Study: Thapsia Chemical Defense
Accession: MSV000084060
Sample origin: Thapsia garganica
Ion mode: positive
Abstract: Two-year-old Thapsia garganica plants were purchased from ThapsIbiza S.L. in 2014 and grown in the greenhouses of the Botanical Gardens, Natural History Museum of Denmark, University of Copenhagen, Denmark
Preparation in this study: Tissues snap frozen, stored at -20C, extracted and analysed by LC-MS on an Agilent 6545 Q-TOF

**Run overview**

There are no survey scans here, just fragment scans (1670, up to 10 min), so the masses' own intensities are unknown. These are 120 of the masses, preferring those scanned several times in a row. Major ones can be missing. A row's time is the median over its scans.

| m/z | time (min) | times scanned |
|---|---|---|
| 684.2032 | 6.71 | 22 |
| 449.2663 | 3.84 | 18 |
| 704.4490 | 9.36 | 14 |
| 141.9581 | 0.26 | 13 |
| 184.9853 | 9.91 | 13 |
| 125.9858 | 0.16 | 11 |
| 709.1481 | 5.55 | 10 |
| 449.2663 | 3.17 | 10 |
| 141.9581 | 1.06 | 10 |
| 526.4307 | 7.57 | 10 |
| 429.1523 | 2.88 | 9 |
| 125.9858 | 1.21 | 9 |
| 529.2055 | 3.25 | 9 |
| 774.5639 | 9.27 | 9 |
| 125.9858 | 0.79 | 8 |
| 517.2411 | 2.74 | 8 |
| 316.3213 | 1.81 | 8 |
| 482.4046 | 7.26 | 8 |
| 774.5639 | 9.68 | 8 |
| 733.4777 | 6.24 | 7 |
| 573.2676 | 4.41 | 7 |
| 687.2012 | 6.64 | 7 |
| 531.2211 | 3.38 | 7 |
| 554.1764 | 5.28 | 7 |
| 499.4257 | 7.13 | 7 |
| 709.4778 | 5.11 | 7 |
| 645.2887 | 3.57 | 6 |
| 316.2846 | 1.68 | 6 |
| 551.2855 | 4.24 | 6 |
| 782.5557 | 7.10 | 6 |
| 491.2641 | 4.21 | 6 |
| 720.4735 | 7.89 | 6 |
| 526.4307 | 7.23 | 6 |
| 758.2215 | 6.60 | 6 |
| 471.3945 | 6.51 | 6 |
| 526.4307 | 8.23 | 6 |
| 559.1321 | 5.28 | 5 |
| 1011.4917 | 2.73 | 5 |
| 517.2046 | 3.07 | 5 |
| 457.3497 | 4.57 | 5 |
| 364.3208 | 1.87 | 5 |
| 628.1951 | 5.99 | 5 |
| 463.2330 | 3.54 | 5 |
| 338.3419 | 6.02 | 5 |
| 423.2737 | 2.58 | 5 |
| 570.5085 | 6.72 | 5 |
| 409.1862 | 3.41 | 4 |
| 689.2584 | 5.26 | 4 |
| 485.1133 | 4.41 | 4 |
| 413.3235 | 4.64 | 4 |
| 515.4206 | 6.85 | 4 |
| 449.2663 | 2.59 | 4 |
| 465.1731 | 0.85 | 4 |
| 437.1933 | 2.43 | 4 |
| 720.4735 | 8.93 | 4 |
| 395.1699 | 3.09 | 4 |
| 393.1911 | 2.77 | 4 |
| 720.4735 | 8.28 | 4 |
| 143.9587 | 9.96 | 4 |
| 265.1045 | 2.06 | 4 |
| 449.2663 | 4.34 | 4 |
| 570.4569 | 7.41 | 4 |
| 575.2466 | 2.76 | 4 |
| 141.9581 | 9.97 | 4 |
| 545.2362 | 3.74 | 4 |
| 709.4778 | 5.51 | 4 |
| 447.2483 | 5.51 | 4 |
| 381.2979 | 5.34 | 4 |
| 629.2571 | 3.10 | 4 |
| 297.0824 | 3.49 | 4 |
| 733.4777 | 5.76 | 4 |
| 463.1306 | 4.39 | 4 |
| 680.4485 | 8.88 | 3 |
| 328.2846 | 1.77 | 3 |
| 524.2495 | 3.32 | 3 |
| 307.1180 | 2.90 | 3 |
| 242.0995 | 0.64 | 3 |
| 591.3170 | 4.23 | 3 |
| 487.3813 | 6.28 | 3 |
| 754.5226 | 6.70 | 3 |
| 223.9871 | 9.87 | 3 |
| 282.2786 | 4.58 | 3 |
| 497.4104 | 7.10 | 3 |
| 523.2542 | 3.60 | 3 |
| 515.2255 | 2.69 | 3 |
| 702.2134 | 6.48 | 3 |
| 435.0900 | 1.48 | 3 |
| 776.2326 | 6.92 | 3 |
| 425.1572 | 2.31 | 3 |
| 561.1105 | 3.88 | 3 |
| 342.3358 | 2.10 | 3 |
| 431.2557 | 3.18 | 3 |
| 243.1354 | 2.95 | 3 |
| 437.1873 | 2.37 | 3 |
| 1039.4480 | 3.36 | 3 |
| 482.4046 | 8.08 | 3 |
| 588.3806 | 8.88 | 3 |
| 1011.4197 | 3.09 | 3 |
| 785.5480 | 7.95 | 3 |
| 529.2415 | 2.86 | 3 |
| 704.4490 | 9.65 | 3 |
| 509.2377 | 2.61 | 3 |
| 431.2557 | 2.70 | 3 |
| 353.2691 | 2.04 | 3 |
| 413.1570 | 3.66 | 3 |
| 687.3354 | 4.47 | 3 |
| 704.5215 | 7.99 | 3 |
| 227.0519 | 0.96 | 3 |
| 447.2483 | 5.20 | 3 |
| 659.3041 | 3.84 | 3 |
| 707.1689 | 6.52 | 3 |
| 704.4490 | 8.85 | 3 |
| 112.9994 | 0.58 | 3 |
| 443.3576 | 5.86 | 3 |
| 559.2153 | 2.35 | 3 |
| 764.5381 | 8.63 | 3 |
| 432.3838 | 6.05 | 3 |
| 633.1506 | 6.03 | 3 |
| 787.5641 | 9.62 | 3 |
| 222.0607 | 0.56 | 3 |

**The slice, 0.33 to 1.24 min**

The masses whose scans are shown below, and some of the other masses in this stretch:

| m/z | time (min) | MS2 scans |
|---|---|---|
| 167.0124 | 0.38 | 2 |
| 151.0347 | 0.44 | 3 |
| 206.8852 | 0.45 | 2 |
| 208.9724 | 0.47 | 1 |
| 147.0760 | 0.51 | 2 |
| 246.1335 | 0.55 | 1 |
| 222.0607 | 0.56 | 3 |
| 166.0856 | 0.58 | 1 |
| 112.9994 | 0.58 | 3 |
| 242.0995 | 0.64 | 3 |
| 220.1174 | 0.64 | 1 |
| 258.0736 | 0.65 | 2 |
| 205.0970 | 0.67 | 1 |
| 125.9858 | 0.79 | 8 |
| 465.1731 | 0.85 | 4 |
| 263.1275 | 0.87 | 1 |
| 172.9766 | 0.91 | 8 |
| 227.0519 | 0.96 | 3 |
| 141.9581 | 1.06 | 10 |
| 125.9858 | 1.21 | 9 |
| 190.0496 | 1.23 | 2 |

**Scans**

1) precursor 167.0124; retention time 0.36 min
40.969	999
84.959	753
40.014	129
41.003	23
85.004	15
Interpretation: Reads as inorganic or metal-containing ion. Estimated probability 0.80.

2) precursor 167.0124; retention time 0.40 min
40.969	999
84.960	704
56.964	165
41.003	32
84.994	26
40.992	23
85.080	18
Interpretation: Reads as inorganic or metal-containing ion. Estimated probability 0.80.

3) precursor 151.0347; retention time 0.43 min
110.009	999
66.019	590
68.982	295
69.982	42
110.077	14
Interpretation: Ion formula probably C3H7N2O5+. This ion alone may not settle the call. Estimated probability 0.73.

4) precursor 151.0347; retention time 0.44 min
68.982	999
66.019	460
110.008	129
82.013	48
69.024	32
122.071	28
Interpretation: Ion formula probably C3H7N2O5+. This ion alone may not settle the call. Some main peaks are unassigned, so the spectrum may be mixed.

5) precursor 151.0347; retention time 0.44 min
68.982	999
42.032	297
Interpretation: Ion formula probably C3H7N2O5+. This ion alone may not settle the call. Some main peaks are unassigned, so the spectrum may be mixed.

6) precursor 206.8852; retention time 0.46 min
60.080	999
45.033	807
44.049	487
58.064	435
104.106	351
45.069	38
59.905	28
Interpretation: No formula scored well. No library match.

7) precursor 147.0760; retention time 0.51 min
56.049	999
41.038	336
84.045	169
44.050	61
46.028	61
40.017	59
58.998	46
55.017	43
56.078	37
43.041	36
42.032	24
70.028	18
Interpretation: [M+H]+ of C5H10N2O3, probably Glutamine, NC(=O)CCC(N)C(=O)O. Estimated probability 0.87.
Possible structures for C5H10N2O3 [M+H]+ (probability):
  Glutamine, NC(=O)CCC(N)C(=O)O 87%
  none of these 13%

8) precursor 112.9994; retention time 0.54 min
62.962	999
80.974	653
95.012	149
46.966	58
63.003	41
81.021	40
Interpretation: Mass differences fit CH4O to 80.974. Tentatively Methyl dihydrogen phosphate, COP(=O)(O)O (CH5O4P, [M+H]+). Estimated probability 0.59.
Possible structures for CH5O4P [M+H]+ (probability):
  Methyl dihydrogen phosphate, COP(=O)(O)O 59%
  none of these 41%

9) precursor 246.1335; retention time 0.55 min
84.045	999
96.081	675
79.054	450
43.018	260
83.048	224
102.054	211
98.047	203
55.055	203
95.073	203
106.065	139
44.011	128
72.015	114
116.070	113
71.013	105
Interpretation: Assigned ions: 96.081 C6H10N+, 84.045 C4H6NO+, 79.054 C6H7+, 43.018 C2H3O+. Likely formula C11H19NO5 ([M+H]+, ion C11H20NO5+). Estimated probability 0.95.

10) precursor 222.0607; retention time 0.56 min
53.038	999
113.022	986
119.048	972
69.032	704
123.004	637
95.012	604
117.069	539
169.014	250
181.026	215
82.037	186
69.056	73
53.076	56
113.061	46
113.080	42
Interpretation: Ion formula probably C7H12NO7+. This scan alone may not settle the call. Estimated probability 0.69.

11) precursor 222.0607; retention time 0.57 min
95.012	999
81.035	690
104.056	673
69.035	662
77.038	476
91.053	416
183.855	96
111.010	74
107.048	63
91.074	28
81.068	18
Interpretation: Ion formula probably C7H12NO7+. This scan alone may not settle the call.

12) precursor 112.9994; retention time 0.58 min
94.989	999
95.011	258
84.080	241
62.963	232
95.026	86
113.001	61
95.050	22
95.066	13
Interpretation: Mass differences fit H2O to 94.989. No formula scored well. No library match.

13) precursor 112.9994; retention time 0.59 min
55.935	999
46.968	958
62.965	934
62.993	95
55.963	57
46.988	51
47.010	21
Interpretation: Likely formula CH5O4P ([M+H]+, ion CH6O4P+). Some main peaks are unassigned, so the spectrum may be mixed.

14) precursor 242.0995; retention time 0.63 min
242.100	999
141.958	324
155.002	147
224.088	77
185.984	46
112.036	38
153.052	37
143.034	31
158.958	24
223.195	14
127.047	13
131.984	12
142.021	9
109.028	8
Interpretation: Mass differences fit H2O to 224.088. Assigned ions: 224.088 C9H15NNaO4+, 153.052 C6H10NaO3+, 143.034 C6H7O4+, 112.036 C3H7NNaO2+. Ion formula probably C9H17NNaO5+.

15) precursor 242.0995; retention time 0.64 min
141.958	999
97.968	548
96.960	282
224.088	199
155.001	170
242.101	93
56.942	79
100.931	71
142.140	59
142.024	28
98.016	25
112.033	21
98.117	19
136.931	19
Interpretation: Mass differences fit H2O to 224.088. The ion is C9H17NNaO5+. This ion alone may not settle the call. Some main peaks are unassigned, so the spectrum may be mixed.

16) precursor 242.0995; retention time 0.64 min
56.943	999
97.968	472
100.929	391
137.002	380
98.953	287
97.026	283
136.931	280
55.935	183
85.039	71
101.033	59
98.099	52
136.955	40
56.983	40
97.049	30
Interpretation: The ion is C9H17NNaO5+. This ion alone may not settle the call. Some main peaks are unassigned, so the spectrum may be mixed.

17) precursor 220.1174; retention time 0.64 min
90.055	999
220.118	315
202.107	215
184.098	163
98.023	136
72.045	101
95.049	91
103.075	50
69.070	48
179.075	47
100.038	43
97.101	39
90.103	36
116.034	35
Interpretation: Peaks explained: 202.107 C9H16NO4+, 184.098 C9H14NO3+, 98.023 C4H4NO2+, 95.049 C6H7O+, 90.055 C3H8NO2+, 72.045 C3H6NO+. Level 2: pantothenic acid | C9H17NO5 | [M+H]+ | CC(C)(CO)C(O)C(=O)NCCC(=O)O

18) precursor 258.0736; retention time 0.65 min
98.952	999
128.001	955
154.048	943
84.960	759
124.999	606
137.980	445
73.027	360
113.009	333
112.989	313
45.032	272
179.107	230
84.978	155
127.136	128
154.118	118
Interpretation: Appears at about the same time as scan 17, and the two masses fit one molecule, C9H17NO5, as [M+H]+ there and [M+K]+ here. Going by this scan only: Small ions: 73.027 C3H5O2+, 45.032 C2H5O+. No formula scored well. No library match.

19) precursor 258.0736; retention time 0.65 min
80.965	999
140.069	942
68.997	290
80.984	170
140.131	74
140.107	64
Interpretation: Elutes with scan 17, and together they fit one molecule, C9H17NO5, as [M+H]+ there and [M+K]+ here. The ion is then C9H17KNO5+.

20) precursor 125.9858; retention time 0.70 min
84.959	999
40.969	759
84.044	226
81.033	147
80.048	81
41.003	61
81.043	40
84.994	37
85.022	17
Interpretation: Reads as inorganic or metal-containing ion. Estimated probability 0.80.

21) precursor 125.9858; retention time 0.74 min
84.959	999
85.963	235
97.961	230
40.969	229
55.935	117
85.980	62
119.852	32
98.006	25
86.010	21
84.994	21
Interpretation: Reads as inorganic or metal-containing ion. Estimated probability 0.80.

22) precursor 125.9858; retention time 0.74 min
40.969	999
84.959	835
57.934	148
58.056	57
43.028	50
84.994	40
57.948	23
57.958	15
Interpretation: Reads as inorganic or metal-containing ion. This scan alone may not settle the call. Estimated probability 0.65.

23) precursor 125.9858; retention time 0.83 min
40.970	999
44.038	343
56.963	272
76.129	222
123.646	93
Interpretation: Reads as inorganic or metal-containing ion. This scan alone may not settle the call. Estimated probability 0.70.

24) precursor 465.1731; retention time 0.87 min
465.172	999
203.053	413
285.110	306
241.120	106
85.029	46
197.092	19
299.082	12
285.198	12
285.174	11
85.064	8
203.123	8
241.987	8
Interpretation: Peaks explained: 285.110 C15H18NaO4+, 241.120 C14H18NaO2+, 203.053 C6H12NaO6+. Likely formula C21H30O10 ([M+Na]+, ion C21H30NaO10+). Estimated probability 0.97.

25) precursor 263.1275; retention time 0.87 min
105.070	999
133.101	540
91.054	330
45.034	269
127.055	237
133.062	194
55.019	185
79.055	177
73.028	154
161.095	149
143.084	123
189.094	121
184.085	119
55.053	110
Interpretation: Fragment formulas: 133.101 C10H13+, 105.070 C8H9+, 91.054 C7H7+, 45.034 C2H5O+. Likely formula C15H18O4 ([M+H]+, ion C15H19O4+). Estimated probability 0.90.

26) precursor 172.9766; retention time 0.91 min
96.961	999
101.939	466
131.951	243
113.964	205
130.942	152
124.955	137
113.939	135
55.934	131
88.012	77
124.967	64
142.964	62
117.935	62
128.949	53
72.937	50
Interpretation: Reads as inorganic or metal-containing ion. Estimated probability 0.80.

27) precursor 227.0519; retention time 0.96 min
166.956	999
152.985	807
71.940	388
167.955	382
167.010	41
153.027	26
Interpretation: Ion formula probably C8H12NaO6+. This scan alone may not settle the call. Some main peaks are unassigned, so the spectrum may be mixed.

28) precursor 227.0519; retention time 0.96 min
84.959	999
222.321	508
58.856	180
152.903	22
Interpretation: Ion formula probably C8H12NaO6+. This scan alone may not settle the call. Some main peaks are unassigned, so the spectrum may be mixed.

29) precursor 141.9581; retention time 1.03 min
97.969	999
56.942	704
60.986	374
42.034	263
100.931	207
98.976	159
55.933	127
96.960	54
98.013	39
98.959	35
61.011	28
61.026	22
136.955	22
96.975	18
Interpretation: Reads as inorganic or metal-containing ion. Estimated probability 0.80.

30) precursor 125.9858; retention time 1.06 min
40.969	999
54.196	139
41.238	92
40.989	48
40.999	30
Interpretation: Reads as inorganic or metal-containing ion. This scan alone may not settle the call. Estimated probability 0.68.

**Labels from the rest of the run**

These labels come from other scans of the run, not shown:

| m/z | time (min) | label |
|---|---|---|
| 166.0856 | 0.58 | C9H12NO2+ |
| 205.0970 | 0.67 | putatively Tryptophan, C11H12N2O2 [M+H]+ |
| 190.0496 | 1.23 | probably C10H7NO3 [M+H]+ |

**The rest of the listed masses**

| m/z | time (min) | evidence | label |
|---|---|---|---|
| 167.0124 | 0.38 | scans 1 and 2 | probably an inorganic or metal-containing ion |
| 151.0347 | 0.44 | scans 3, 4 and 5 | tentatively C3H7N2O5+ |
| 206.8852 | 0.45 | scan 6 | unassigned |
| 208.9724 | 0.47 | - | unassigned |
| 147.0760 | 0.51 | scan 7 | likely Glutamine, C5H10N2O3 [M+H]+ |
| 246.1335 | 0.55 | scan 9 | probably C11H19NO5 [M+H]+ |
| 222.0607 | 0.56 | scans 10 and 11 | tentatively C7H12NO7+ |
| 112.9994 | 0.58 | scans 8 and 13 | tentatively Methyl dihydrogen phosphate, CH5O4P [M+H]+ |
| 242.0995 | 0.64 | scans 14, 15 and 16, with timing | probably [M+Na]+ of the molecule that gives 220.1174 (putatively pantothenic acid) |
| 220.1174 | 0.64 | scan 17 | putatively pantothenic acid, C9H17NO5 [M+H]+ |
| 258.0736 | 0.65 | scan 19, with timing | probably [M+K]+ of the molecule that gives 220.1174 (putatively pantothenic acid) |
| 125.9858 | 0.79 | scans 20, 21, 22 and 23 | probably an inorganic or metal-containing ion |
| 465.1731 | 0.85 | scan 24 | probably C21H30O10 [M+Na]+ |
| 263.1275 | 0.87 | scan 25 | probably C15H18O4 [M+H]+ |
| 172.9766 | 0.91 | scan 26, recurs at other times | probably an inorganic or metal-containing ion (perhaps background, or a peak's tail) |
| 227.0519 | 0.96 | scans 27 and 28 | tentatively C8H12NaO6+ (the spectrum may be mixed) |
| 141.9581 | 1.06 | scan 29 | probably an inorganic or metal-containing ion |
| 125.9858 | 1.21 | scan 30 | probably an inorganic or metal-containing ion |

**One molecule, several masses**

- At 0.64 min, 3 masses probably come from one molecule, putatively pantothenic acid (C9H17NO5): 220.1174 [M+H]+, 242.0995 [M+Na]+ and 258.0736 [M+K]+.